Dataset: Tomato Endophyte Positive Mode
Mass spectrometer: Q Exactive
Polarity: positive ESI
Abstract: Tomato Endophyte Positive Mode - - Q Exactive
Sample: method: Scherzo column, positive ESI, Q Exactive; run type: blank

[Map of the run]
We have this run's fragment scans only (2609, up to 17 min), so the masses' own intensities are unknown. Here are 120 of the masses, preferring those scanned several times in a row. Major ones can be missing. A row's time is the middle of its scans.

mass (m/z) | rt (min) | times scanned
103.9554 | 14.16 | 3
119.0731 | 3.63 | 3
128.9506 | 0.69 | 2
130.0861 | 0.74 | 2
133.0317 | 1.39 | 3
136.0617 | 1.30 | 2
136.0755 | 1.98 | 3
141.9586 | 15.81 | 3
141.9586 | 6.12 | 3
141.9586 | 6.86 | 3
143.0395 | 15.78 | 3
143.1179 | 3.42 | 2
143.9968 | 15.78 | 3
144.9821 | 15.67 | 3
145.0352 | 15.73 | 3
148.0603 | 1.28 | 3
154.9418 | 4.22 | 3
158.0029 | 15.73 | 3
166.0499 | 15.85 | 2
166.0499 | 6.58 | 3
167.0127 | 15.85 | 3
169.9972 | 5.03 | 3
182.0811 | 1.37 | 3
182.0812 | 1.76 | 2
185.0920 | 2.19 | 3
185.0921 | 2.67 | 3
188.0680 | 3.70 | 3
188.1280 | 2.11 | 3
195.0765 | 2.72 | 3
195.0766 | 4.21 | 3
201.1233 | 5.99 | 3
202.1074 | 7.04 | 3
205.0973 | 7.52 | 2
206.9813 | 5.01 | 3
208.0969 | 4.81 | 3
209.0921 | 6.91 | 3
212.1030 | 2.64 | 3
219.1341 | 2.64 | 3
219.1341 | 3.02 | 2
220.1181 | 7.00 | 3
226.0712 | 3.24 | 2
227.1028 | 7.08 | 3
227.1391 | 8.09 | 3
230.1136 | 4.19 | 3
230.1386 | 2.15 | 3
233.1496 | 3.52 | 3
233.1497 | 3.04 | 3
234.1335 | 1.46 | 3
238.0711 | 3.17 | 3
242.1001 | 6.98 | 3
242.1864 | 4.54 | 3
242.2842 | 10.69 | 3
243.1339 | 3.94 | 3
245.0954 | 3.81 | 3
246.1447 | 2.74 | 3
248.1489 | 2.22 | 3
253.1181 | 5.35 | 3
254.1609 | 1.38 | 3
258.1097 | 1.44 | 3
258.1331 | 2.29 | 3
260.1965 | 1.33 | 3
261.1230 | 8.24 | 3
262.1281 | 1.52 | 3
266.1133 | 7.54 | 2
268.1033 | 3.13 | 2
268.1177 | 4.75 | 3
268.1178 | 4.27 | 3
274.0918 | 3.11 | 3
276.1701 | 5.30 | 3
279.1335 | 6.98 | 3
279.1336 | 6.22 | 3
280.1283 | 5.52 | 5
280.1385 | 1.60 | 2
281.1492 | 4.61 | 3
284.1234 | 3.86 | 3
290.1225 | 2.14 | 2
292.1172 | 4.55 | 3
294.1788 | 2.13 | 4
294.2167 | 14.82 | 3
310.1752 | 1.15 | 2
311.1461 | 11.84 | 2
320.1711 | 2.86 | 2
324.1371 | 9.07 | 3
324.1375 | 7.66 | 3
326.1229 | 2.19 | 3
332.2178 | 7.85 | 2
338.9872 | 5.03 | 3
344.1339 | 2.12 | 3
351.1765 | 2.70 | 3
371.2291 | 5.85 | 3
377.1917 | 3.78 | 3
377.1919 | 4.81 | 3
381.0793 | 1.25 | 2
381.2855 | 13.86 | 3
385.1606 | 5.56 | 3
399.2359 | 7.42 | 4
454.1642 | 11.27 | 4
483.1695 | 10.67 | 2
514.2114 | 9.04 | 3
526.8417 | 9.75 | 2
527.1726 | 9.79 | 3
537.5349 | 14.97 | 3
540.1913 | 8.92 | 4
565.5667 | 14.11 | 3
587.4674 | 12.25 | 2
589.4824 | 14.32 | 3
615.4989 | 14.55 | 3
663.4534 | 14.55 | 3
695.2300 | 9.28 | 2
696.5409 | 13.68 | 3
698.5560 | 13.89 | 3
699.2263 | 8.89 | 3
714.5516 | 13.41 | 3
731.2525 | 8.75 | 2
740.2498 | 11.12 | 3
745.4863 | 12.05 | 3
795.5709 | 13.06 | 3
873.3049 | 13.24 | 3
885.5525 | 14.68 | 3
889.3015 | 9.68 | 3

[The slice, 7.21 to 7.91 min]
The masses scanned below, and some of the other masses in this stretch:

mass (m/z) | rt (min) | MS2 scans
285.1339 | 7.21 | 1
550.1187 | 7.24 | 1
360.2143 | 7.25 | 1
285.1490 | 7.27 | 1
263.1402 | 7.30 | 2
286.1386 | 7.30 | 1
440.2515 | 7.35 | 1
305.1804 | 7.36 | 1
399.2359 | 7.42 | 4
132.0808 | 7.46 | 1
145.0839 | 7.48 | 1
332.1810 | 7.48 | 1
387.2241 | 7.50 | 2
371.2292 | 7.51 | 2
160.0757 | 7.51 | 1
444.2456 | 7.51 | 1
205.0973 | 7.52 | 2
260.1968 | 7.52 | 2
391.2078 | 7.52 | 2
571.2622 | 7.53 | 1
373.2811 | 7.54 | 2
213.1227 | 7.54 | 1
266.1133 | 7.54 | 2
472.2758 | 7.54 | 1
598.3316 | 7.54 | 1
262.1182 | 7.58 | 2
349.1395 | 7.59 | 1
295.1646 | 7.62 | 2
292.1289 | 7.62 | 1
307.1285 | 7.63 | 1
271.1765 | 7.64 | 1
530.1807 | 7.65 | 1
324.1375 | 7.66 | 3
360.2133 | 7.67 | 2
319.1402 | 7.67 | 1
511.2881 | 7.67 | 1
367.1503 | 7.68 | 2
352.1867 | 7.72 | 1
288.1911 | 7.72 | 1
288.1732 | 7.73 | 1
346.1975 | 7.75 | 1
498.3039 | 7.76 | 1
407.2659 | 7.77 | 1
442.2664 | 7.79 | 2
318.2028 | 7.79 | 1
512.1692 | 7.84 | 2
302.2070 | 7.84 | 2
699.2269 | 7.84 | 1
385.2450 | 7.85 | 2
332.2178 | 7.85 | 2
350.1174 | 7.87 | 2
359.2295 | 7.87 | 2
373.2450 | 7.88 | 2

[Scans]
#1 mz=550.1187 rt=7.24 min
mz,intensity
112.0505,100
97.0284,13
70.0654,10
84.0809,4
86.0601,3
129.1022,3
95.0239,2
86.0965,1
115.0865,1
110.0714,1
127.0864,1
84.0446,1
By mass alone: 112.0505 C4H6N3O+, 97.0284 C5H5O2+, 70.0654 C4H8N+. Tentative formulas, best first: C16H30N3O14P2+, score 0.17. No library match.

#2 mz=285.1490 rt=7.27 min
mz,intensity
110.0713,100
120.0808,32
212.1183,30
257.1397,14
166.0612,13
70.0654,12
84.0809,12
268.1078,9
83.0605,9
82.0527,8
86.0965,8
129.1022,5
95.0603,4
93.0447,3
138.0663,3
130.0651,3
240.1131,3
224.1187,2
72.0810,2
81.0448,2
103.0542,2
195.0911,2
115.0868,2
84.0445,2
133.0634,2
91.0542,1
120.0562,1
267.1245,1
By mass alone: 129.1022 C6H13N2O+, 120.0808 C8H10N+, 110.0713 C5H8N3+, 86.0965 C5H12N+, 84.0809 C5H10N+, 83.0605 C4H7N2+, 70.0654 C4H8N+. No confident formula. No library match.

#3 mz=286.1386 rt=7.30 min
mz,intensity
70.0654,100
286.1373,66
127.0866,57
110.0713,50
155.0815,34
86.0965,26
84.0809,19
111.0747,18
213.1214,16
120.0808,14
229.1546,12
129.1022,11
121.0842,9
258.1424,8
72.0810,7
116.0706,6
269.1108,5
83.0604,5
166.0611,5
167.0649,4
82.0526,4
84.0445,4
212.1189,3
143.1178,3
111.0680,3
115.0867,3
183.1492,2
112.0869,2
By mass alone: 155.0815 C7H11N2O2+, 129.1022 C6H13N2O+, 127.0866 C6H11N2O+, 120.0808 C8H10N+, 116.0706 C5H10NO2+, 110.0713 C5H8N3+, 86.0965 C5H12N+, 84.0809 C5H10N+, 83.0604 C4H7N2+, 72.0810 C4H10N+, 70.0654 C4H8N+. Tentative formulas, best first: C12H20N3O5+, score 0.50. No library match.

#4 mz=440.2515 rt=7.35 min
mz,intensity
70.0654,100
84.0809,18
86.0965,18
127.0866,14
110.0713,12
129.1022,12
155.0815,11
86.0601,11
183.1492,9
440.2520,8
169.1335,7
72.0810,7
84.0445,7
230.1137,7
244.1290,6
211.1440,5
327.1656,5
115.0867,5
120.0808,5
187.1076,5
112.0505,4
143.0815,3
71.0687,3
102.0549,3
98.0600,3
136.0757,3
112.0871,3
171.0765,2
By mass alone: 169.1335 C9H17N2O+, 155.0815 C7H11N2O2+, 129.1022 C6H13N2O+, 127.0866 C6H11N2O+, 115.0867 C5H11N2O+, 110.0713 C5H8N3+, 86.0965 C5H12N+, 86.0601 C4H8NO+, 84.0809 C5H10N+, 84.0445 C4H6NO+, 72.0810 C4H10N+, 70.0654 C4H8N+. No confident formula. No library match.

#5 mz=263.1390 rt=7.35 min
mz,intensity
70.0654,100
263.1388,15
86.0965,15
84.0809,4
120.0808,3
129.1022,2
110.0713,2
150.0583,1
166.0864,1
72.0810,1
[M+H]+ of C14H18N2O3; probably Prolylyphenylalanine, O=C(O)C(Cc1ccccc1)NC(=O)C1CCCN1 or a near isomer. Estimated probability 0.77. Likely class: Carboxylic acids and derivatives.
Assigned peaks: m/z 70.0654 C4H8N+ | m/z 84.0809 C5H10N+ | m/z 86.0965 C5H12N+ | m/z 263.1388 C14H19N2O3+ (precursor)

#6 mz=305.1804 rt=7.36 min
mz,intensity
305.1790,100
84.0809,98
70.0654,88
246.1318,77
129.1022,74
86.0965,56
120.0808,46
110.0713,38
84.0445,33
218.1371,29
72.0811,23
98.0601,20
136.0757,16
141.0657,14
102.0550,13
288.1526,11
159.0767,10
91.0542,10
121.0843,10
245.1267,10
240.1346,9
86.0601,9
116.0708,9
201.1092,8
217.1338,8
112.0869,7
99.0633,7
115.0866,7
Tentatively N=C(N)NCCCC1NC(=O)C(Cc2ccccc2)NC1=O or a related isomer (C15H21N5O2, [M+H]+). Estimated probability 0.65. Likely class: Carboxylic acids and derivatives. The selected precursor is its M+1 isotope peak.

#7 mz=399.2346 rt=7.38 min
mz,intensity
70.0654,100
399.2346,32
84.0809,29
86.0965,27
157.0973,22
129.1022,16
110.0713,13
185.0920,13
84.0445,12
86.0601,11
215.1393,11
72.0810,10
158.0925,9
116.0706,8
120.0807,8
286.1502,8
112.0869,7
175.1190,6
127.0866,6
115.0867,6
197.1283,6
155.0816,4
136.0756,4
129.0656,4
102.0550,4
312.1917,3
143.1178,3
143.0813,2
Ion C17H31N6O5+, likely [M+H]+ of C17H30N6O5; structure open. Estimated probability 0.89. Likely class: Polypeptides.
Assigned peaks: m/z 70.0654 C4H8N+ | m/z 72.0810 C4H10N+ | m/z 84.0445 C4H6NO+ | m/z 84.0809 C5H10N+ | m/z 86.0601 C4H8NO+ | m/z 86.0965 C5H12N+ | m/z 110.0713 C5H8N3+ | m/z 112.0869 C5H10N3+ | m/z 115.0867 C5H11N2O+ | m/z 116.0706 C5H10NO2+ | m/z 120.0807 C8H10N+ | m/z 127.0866 C6H11N2O+ | m/z 129.1022 C6H13N2O+ | m/z 136.0756 C8H10NO+ | m/z 155.0816 C7H11N2O2+ | m/z 157.0973 C7H13N2O2+ | m/z 158.0925 C6H12N3O2+ | m/z 175.1190 C6H15N4O2+ | m/z 185.0920 C8H13N2O3+ | m/z 197.1283 C10H17N2O2+ | m/z 215.1393 C10H19N2O3+ | m/z 286.1502 C11H20N5O4+ | m/z 399.2346 C17H31N6O5+ (precursor)
Structure candidates, most likely first: CC(C)CC(NC(=O)C1CCC(=O)N1)C(=O)NC(CCCN=C(N)N)C(=O)O as [M+H]+ 10% | glutamylleucylarginine, CC(C)CC(NC(=O)C(N)CCC(=O)O)C(=O)NC(CCCN=C(N)N)C(=O)O as [M+H-H2O]+ 4% | Pyroglutamylisoleucylarginine, CCC(C)C(NC(=O)C1CCC(=O)N1)C(=O)NC(CCCN=C(N)N)C(=O)O as [M+H]+ 4% | other 82%

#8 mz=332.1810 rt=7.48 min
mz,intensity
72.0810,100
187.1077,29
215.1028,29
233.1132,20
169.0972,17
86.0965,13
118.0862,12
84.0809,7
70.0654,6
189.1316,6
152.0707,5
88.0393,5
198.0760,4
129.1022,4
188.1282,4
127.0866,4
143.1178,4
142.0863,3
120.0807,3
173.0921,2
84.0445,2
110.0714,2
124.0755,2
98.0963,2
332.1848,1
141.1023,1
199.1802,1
Tentatively Val-Asp-Val, CC(C)C(N)C(=O)NC(CC(=O)O)C(=O)NC(C(=O)O)C(C)C or a related isomer (C14H25N3O6, [M+H]+). Estimated probability 0.62.
Assigned peaks: m/z 70.0654 C4H8N+ | m/z 72.0810 C4H10N+ | m/z 84.0809 C5H10N+ | m/z 86.0965 C5H12N+ | m/z 88.0393 C3H6NO2+ | m/z 118.0862 C5H12NO2+ | m/z 129.1022 C6H13N2O+ | m/z 152.0707 C8H10NO2+ | m/z 169.0972 C8H13N2O2+ | m/z 187.1077 C8H15N2O3+ | m/z 198.0760 C9H12NO4+ | m/z 215.1028 C9H15N2O4+ | m/z 233.1132 C9H17N2O5+ loss of C5H9NO | m/z 332.1848 C14H26N3O6+ (precursor)

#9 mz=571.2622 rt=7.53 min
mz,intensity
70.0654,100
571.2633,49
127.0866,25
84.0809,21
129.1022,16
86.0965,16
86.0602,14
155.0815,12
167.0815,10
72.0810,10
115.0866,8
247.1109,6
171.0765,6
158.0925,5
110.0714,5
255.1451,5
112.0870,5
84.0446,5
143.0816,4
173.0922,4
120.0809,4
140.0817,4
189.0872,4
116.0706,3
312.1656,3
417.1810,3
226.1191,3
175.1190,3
By mass alone: 171.0765 C7H11N2O3+, 167.0815 C8H11N2O2+, 158.0925 C6H12N3O2+, 155.0815 C7H11N2O2+, 129.1022 C6H13N2O+, 127.0866 C6H11N2O+, 115.0866 C5H11N2O+, 86.0965 C5H12N+, 86.0602 C4H8NO+, 84.0809 C5H10N+, 72.0810 C4H10N+, 70.0654 C4H8N+. No confident formula. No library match.

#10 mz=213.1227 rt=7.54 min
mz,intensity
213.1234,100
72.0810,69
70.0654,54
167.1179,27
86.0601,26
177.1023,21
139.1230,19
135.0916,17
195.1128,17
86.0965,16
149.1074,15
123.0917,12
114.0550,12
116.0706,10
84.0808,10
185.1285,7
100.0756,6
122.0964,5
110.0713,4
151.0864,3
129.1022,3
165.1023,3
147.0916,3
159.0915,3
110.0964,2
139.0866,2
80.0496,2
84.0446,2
Ion C10H17N2O3+, likely [M+H]+ of C10H16N2O3; structure open. Estimated probability 0.82. Likely class: Carboxylic acids and derivatives.
Assigned peaks: m/z 70.0654 C4H8N+ | m/z 72.0810 C4H10N+ | m/z 84.0808 C5H10N+ | m/z 86.0601 C4H8NO+ | m/z 86.0965 C5H12N+ | m/z 100.0756 C5H10NO+ | m/z 114.0550 C5H8NO2+ loss of C5H9NO | m/z 116.0706 C5H10NO2+ loss of C5H7NO | m/z 122.0964 C8H12N+ loss of C2H5NO3 | m/z 123.0917 C7H11N2+ loss of C3H6O3 | m/z 129.1022 C6H13N2O+ loss of C4H4O2 | m/z 135.0916 C8H11N2+ loss of C2H6O3 | m/z 139.1230 C8H15N2+ loss of C2H2O3 | m/z 149.1074 C9H13N2+ loss of CH2O2 + H2O | m/z 151.0864 C8H11N2O+ loss of C2H6O2 | m/z 167.1179 C9H15N2O+ loss of CH2O2 | m/z 177.1023 C10H13N2O+ loss of 2 H2O | m/z 185.1285 C9H17N2O2+ loss of CO | m/z 195.1128 C10H15N2O2+ loss of H2O | m/z 213.1234 C10H17N2O3+ (precursor)
Structure candidates for C10H16N2O3 [M+H]+, most likely first: staphyloamide B, CC(C)C1NC(=O)C2(O)CCCN2C1=O 11% | CC(C)C1NC(=O)C2C(O)CCN2C1=O 6% | CC(C)C1N=C(O)C2CCC(O)N2C1=O (in silico) 5% | 8,8-dihydroxy-1,7-diazatricyclo[7.3.0.03,7]dodecan-2-one, O=C1C2CCCN2C(O)(O)C2CCCN12 3% | other 75%

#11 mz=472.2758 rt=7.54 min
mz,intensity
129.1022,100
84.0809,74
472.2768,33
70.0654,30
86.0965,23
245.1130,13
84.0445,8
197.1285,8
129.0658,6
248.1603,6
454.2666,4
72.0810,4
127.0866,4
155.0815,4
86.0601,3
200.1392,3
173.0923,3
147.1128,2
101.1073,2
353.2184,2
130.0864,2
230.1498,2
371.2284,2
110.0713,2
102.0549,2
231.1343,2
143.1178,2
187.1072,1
Tentative composition C21H38N5O7+. Estimated probability 0.54.
Assigned peaks: m/z 70.0654 C4H8N+ | m/z 84.0445 C4H6NO+ | m/z 84.0809 C5H10N+ | m/z 86.0965 C5H12N+ | m/z 129.0658 C5H9N2O2+ | m/z 129.1022 C6H13N2O+ | m/z 197.1285 C10H17N2O2+ | m/z 245.1130 C10H17N2O5+ | m/z 248.1603 C10H22N3O4+ | m/z 454.2666 C21H36N5O6+ loss of H2O | m/z 472.2768 C21H38N5O7+ (precursor)

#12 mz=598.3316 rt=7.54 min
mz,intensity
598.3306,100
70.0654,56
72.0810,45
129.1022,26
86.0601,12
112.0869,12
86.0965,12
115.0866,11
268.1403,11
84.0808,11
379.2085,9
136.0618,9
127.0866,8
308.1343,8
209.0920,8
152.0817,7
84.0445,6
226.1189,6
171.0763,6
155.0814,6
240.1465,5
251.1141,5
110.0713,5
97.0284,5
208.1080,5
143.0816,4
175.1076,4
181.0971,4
Ion C25H44N9O8+, likely [M+H]+ of C25H43N9O8; structure open. Estimated probability 0.85.
Assigned peaks: m/z 70.0654 C4H8N+ | m/z 72.0810 C4H10N+ | m/z 84.0445 C4H6NO+ | m/z 84.0808 C5H10N+ | m/z 86.0601 C4H8NO+ | m/z 86.0965 C5H12N+ | m/z 97.0284 C5H5O2+ | m/z 110.0713 C5H8N3+ | m/z 112.0869 C5H10N3+ | m/z 115.0866 C5H11N2O+ | m/z 127.0866 C6H11N2O+ | m/z 129.1022 C6H13N2O+ | m/z 136.0618 C5H6N5+ | m/z 143.0816 C6H11N2O2+ | m/z 152.0817 C7H10N3O+ | m/z 155.0814 C7H11N2O2+ | m/z 171.0763 C7H11N2O3+ | m/z 175.1076 C7H15N2O3+ | m/z 181.0971 C9H13N2O2+ | m/z 208.1080 C10H14N3O2+ | m/z 209.0920 C10H13N2O3+ | m/z 226.1189 C10H16N3O3+ | m/z 251.1141 C11H15N4O3+ | m/z 268.1403 C11H18N5O3+ | m/z 598.3306 C25H44N9O8+ (precursor)
Structure candidates for C25H43N9O8 [M+H]+, most likely first: CC(C)C(NC(=O)CNC(=O)C(CCCNC(=N)N)NC(=O)C1CCC(=O)N1)C(=O)NC(C(=O)NCC(=O)O)C(C)C (in silico) 12% | other 88%

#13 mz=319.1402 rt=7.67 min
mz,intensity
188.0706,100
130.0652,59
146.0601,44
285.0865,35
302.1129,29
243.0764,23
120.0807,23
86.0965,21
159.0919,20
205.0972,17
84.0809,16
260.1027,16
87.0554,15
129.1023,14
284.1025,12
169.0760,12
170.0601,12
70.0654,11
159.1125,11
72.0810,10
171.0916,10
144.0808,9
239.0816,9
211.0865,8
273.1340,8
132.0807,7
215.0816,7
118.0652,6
[M+H]+ of C15H18N4O4; probably Asn-Trp, NC(=O)CC(N)C(=O)NC(Cc1c[nH]c2ccccc12)C(=O)O or a near isomer. Estimated probability 0.73. Likely class: Carboxylic acids and derivatives.
Assigned peaks: m/z 70.0654 C4H8N+ | m/z 72.0810 C4H10N+ | m/z 84.0809 C5H10N+ | m/z 86.0965 C5H12N+ | m/z 87.0554 C3H7N2O+ | m/z 118.0652 C8H8N+ | m/z 120.0807 C8H10N+ | m/z 129.1023 C6H13N2O+ | m/z 130.0652 C9H8N+ | m/z 132.0807 C9H10N+ | m/z 144.0808 C10H10N+ | m/z 146.0601 C9H8NO+ | m/z 159.0919 C10H11N2+ | m/z 159.1125 C7H15N2O2+ | m/z 169.0760 C11H9N2+ | m/z 170.0601 C11H8NO+ | m/z 171.0916 C11H11N2+ | m/z 188.0706 C11H10NO2+ | m/z 205.0972 C11H13N2O2+ | m/z 211.0865 C13H11N2O+ | m/z 215.0816 C12H11N2O2+ | m/z 239.0816 C14H11N2O2+ | m/z 243.0764 C13H11N2O3+ loss of C2H8N2O | m/z 260.1027 C13H14N3O3+ loss of C2H5NO | m/z 273.1340 C14H17N4O2+ loss of CH2O2 | m/z 284.1025 C15H14N3O3+ loss of H2O + NH3 | m/z 302.1129 C15H16N3O4+ loss of NH3

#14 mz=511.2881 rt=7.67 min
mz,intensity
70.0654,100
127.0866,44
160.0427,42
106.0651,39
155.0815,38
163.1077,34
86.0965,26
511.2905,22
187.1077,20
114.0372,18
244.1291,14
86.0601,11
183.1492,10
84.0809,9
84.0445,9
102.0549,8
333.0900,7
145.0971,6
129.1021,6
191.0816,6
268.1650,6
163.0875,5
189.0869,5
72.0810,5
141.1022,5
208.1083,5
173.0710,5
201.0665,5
Ion C23H39N6O7+, likely [M+H]+ of C23H38N6O7; structure open. A better scan would help confirm this. Estimated probability 0.86.
Assigned peaks: m/z 70.0654 C4H8N+ | m/z 72.0810 C4H10N+ | m/z 84.0445 C4H6NO+ | m/z 84.0809 C5H10N+ | m/z 86.0601 C4H8NO+ | m/z 86.0965 C5H12N+ | m/z 102.0549 C4H8NO2+ | m/z 106.0651 C7H8N+ | m/z 127.0866 C6H11N2O+ | m/z 129.1021 C6H13N2O+ | m/z 141.1022 C7H13N2O+ | m/z 145.0971 C6H13N2O2+ | m/z 155.0815 C7H11N2O2+ | m/z 163.0875 C9H11N2O+ | m/z 163.1077 C6H15N2O3+ | m/z 173.0710 C10H9N2O+ | m/z 183.1492 C10H19N2O+ | m/z 187.1077 C8H15N2O3+ | m/z 189.0869 C7H13N2O4+ | m/z 191.0816 C10H11N2O2+ | m/z 201.0665 C11H9N2O2+ | m/z 208.1083 C10H14N3O2+ | m/z 244.1291 C10H18N3O4+ | m/z 268.1650 C13H22N3O3+ | m/z 511.2905 C23H39N6O7+ (precursor)

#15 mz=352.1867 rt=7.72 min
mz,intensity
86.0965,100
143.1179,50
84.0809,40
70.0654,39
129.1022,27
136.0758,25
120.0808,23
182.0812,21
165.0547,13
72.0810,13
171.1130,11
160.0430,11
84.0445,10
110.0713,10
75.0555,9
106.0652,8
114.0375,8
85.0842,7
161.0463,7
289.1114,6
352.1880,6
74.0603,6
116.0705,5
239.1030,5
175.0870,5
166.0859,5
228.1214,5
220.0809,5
Ion C17H26N3O5+, likely [M+H]+ of C17H25N3O5; structure open. Estimated probability 0.95.
Assigned peaks: m/z 70.0654 C4H8N+ | m/z 72.0810 C4H10N+ | m/z 74.0603 C3H8NO+ | m/z 75.0555 C2H7N2O+ | m/z 84.0445 C4H6NO+ | m/z 84.0809 C5H10N+ | m/z 86.0965 C5H12N+ | m/z 106.0652 C7H8N+ | m/z 110.0713 C5H8N3+ | m/z 116.0705 C5H10NO2+ | m/z 120.0808 C8H10N+ | m/z 129.1022 C6H13N2O+ | m/z 136.0758 C8H10NO+ | m/z 143.1179 C7H15N2O+ | m/z 165.0547 C9H9O3+ | m/z 166.0859 C9H12NO2+ | m/z 171.1130 C8H15N2O2+ | m/z 175.0870 C10H11N2O+ | m/z 182.0812 C9H12NO3+ | m/z 239.1030 C11H15N2O4+ | m/z 352.1880 C17H26N3O5+ (precursor)
Structure candidates for C17H25N3O5 [M+H]+, most likely first: Gly-Leu-Tyr, CC(C)CC(NC(=O)CN)C(=O)NC(Cc1ccc(O)cc1)C(=O)O 14% | Gly-Ile-Tyr, CCC(C)C(NC(=O)CN)C(=O)NC(Cc1ccc(O)cc1)C(=O)O 5% | other 81%

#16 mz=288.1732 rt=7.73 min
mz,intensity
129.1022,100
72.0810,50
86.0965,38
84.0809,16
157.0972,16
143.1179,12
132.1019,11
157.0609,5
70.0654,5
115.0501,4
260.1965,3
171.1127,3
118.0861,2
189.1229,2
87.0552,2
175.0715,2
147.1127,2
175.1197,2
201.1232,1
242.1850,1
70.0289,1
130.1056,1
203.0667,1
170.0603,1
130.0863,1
By mass alone: 157.0972 C7H13N2O2+, 143.1179 C7H15N2O+, 132.1019 C6H14NO2+, 129.1022 C6H13N2O+, 86.0965 C5H12N+, 84.0809 C5H10N+, 72.0810 C4H10N+. No confident formula. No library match.

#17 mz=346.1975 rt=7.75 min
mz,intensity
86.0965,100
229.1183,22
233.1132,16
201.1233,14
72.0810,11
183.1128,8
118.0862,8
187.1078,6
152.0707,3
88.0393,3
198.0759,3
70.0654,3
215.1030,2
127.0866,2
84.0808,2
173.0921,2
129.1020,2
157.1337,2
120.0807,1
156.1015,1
Ion C15H28N3O6+, likely [M+H]+ of C15H27N3O6; structure open. Estimated probability 1.00.
Assigned peaks: m/z 72.0810 C4H10N+ | m/z 86.0965 C5H12N+ | m/z 118.0862 C5H12NO2+ | m/z 183.1128 C9H15N2O2+ | m/z 187.1078 C8H15N2O3+ | m/z 201.1233 C9H17N2O3+ | m/z 229.1183 C10H17N2O4+ | m/z 233.1132 C9H17N2O5+
Structure candidates for C15H27N3O6 [M+H]+, most likely first: Ile-Asp-Val, CCC(C)C(N)C(=O)NC(CC(=O)O)C(=O)NC(C(=O)O)C(C)C 48% | Leu-Asp-Val, CC(C)CC(N)C(=O)NC(CC(=O)O)C(=O)NC(C(=O)O)C(C)C 17% | other 35%

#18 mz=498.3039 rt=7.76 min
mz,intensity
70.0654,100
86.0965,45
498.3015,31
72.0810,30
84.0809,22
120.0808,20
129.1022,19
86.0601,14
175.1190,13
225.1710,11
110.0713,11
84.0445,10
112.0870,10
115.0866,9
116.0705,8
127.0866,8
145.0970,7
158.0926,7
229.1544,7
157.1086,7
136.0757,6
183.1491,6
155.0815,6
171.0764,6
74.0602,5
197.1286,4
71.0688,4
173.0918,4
The ion is C22H40N7O6+. Estimated probability 0.95.
Assigned peaks: m/z 70.0654 C4H8N+ | m/z 72.0810 C4H10N+ | m/z 74.0602 C3H8NO+ | m/z 84.0445 C4H6NO+ | m/z 84.0809 C5H10N+ | m/z 86.0601 C4H8NO+ | m/z 86.0965 C5H12N+ | m/z 110.0713 C5H8N3+ | m/z 112.0870 C5H10N3+ | m/z 115.0866 C5H11N2O+ | m/z 116.0705 C5H10NO2+ | m/z 120.0808 C8H10N+ | m/z 127.0866 C6H11N2O+ | m/z 129.1022 C6H13N2O+ | m/z 136.0757 C8H10NO+ | m/z 145.0970 C6H13N2O2+ | m/z 155.0815 C7H11N2O2+ | m/z 157.1086 C6H13N4O+ | m/z 158.0926 C6H12N3O2+ | m/z 171.0764 C7H11N2O3+ | m/z 173.0918 C7H13N2O3+ | m/z 175.1190 C6H15N4O2+ | m/z 183.1491 C10H19N2O+ | m/z 197.1286 C10H17N2O2+ | m/z 225.1710 C11H21N4O+ | m/z 229.1544 C11H21N2O3+ | m/z 498.3015 C22H40N7O6+ (precursor)

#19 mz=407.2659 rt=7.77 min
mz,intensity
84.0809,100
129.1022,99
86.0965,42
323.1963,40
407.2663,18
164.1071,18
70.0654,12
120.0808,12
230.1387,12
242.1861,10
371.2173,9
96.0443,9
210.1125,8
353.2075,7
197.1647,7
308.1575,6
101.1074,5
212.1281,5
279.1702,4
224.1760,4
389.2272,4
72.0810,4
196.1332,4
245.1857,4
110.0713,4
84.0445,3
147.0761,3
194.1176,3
Tentatively Ile-Lys-Phe, CCC(C)C(N)C(=O)NC(CCCCN)C(=O)NC(Cc1ccccc1)C(=O)O or a related isomer (C21H34N4O4, [M+H]+). Estimated probability 0.58. Likely class: Polypeptides.
Assigned peaks: m/z 70.0654 C4H8N+ | m/z 84.0809 C5H10N+ | m/z 86.0965 C5H12N+ | m/z 96.0443 C5H6NO+ | m/z 101.1074 C5H13N2+ | m/z 120.0808 C8H10N+ | m/z 129.1022 C6H13N2O+ | m/z 164.1071 C10H14NO+ | m/z 197.1647 C11H21N2O+ | m/z 210.1125 C11H16NO3+ | m/z 212.1281 C11H18NO3+ | m/z 230.1387 C11H20NO4+ | m/z 242.1861 C12H24N3O2+ | m/z 323.1963 C17H27N2O4+ loss of C4H8N2 | m/z 407.2663 C21H35N4O4+ (precursor)

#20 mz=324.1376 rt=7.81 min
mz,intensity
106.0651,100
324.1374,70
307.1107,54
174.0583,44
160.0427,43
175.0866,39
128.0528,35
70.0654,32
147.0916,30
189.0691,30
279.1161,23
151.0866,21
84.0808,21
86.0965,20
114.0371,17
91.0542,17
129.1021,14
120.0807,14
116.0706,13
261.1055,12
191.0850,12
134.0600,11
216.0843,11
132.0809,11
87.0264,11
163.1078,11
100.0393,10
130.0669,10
Tentatively CC1(C)SC(CNC(=O)C(N)c2ccccc2)NC1C(=O)O (C15H21N3O3S, [M+H]+). Estimated probability 0.68. Likely class: Carboxylic acids and derivatives.
Assigned peaks: m/z 70.0654 C4H8N+ | m/z 84.0808 C5H10N+ | m/z 86.0965 C5H12N+ | m/z 87.0264 C4H7S+ | m/z 91.0542 C7H7+ | m/z 100.0393 C4H6NO2+ | m/z 106.0651 C7H8N+ | m/z 114.0371 C5H8NS+ | m/z 116.0706 C5H10NO2+ | m/z 120.0807 C8H10N+ | m/z 128.0528 C6H10NS+ | m/z 129.1021 C6H13N2O+ | m/z 132.0809 C9H10N+ | m/z 134.0600 C8H8NO+ | m/z 147.0916 C9H11N2+ | m/z 151.0866 C8H11N2O+ | m/z 160.0427 C6H10NO2S+ | m/z 163.1078 C6H15N2O3+ | m/z 174.0583 C7H12NO2S+ | m/z 175.0866 C10H11N2O+ | m/z 189.0691 C7H13N2O2S+ | m/z 191.0850 C7H15N2O2S+ | m/z 216.0843 C13H14NS+ | m/z 261.1055 C14H17N2OS+ loss of CH5NO2 | m/z 279.1161 C14H19N2O2S+ loss of CH3NO | m/z 307.1107 C15H19N2O3S+ loss of NH3 | m/z 324.1374 C15H22N3O3S+ (precursor)
Structure candidates for C15H21N3O3S [M+H]+, most likely first: CC1(C)SC(CNC(=O)C(N)c2ccccc2)NC1C(=O)O 68% | CC1(C)SC(C(N)C(=O)NCc2ccccc2)NC1C(=O)O 4% | other 28%

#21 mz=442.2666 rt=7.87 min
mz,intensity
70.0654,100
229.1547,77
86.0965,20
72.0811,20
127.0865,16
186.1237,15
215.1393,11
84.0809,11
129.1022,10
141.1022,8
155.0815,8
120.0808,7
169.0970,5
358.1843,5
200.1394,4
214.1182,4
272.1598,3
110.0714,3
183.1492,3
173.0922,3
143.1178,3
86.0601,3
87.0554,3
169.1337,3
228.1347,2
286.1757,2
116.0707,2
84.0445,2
Ion C20H36N5O6+, likely [M+H]+ of C20H35N5O6; structure open. Estimated probability 0.98.
Assigned peaks: m/z 70.0654 C4H8N+ | m/z 72.0811 C4H10N+ | m/z 84.0809 C5H10N+ | m/z 86.0965 C5H12N+ | m/z 120.0808 C8H10N+ | m/z 127.0865 C6H11N2O+ | m/z 129.1022 C6H13N2O+ | m/z 141.1022 C7H13N2O+ | m/z 155.0815 C7H11N2O2+ | m/z 169.0970 C8H13N2O2+ | m/z 186.1237 C8H16N3O2+ | m/z 200.1394 C9H18N3O2+ | m/z 215.1393 C10H19N2O3+ | m/z 229.1547 C11H21N2O3+
Structure candidates for C20H35N5O6 [M+H]+, most likely first: CCC(C)C(NC(=O)C1CCCN1C(=O)C(NC(=O)C(N)CC(N)=O)C(C)C)C(=O)O (in silico) 10% | CC(C)CC(NC(=O)C1CCCN1C(=O)C(NC(=O)C(N)CC(N)=O)C(C)C)C(=O)O (in silico) 5% | other 85%

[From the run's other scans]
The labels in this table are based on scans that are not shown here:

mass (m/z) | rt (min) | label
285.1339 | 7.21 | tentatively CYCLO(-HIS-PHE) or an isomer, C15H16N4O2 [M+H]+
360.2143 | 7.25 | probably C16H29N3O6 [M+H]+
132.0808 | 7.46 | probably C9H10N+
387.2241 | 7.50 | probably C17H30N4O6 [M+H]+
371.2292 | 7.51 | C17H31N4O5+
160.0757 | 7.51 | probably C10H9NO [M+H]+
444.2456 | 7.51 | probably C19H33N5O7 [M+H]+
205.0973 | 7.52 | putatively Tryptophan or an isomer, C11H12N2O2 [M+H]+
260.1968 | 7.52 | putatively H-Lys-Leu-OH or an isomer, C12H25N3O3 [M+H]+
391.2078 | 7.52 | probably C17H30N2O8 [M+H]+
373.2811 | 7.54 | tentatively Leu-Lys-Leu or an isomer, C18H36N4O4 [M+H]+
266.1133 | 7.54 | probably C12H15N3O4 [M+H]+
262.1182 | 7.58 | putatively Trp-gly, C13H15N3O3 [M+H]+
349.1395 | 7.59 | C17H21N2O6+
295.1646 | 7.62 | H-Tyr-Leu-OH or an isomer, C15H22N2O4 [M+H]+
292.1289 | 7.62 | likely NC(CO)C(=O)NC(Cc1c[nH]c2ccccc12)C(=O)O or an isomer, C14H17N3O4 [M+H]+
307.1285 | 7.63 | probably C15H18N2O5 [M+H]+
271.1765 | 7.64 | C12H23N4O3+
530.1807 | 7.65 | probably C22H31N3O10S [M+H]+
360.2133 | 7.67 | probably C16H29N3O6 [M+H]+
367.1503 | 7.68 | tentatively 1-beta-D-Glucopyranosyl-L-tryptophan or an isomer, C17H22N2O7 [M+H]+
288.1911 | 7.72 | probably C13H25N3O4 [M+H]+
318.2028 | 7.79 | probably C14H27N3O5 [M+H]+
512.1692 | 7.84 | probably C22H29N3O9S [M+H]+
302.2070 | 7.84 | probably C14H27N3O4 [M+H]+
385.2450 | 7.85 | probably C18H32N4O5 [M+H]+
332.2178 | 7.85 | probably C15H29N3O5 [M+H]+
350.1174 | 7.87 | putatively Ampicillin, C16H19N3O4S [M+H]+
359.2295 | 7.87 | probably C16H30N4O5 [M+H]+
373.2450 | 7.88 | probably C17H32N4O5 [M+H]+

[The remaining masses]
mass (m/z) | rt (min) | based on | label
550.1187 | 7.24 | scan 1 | no label
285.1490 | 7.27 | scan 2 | no label
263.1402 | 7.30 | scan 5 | likely Prolylyphenylalanine or an isomer, C14H18N2O3 [M+H]+
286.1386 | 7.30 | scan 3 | no label
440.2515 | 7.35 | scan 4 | no label
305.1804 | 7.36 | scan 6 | perhaps an isotope peak of C15H22N5O2+
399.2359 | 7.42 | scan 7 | probably C17H30N6O5 [M+H]+
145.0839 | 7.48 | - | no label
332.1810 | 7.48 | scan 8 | tentatively Val-Asp-Val or an isomer, C14H25N3O6 [M+H]+
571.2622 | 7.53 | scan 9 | no label
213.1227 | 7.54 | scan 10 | probably C10H16N2O3 [M+H]+
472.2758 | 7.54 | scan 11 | tentatively C21H38N5O7+
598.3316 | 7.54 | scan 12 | probably C25H43N9O8 [M+H]+
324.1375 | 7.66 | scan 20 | tentatively CC1(C)SC(CNC(=O)C(N)c2ccccc2)NC1C(=O)O, C15H21N3O3S [M+H]+
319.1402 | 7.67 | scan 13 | likely Asn-Trp or an isomer, C15H18N4O4 [M+H]+
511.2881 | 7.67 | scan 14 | probably C23H38N6O7 [M+H]+
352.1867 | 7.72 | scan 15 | probably C17H25N3O5 [M+H]+
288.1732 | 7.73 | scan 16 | no label
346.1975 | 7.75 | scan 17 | probably C15H27N3O6 [M+H]+
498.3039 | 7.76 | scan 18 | C22H40N7O6+
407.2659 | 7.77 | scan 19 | tentatively Ile-Lys-Phe or an isomer, C21H34N4O4 [M+H]+
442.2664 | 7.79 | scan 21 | probably C20H35N5O6 [M+H]+
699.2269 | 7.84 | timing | probably [2M+H]+ of the molecule that gives 350.1174 (putatively Ampicillin)

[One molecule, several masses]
- At 7.87 min, 2 masses probably come from one molecule, putatively Ampicillin (C16H19N3O4S): 350.1174 [M+H]+ and 699.2269 [2M+H]+.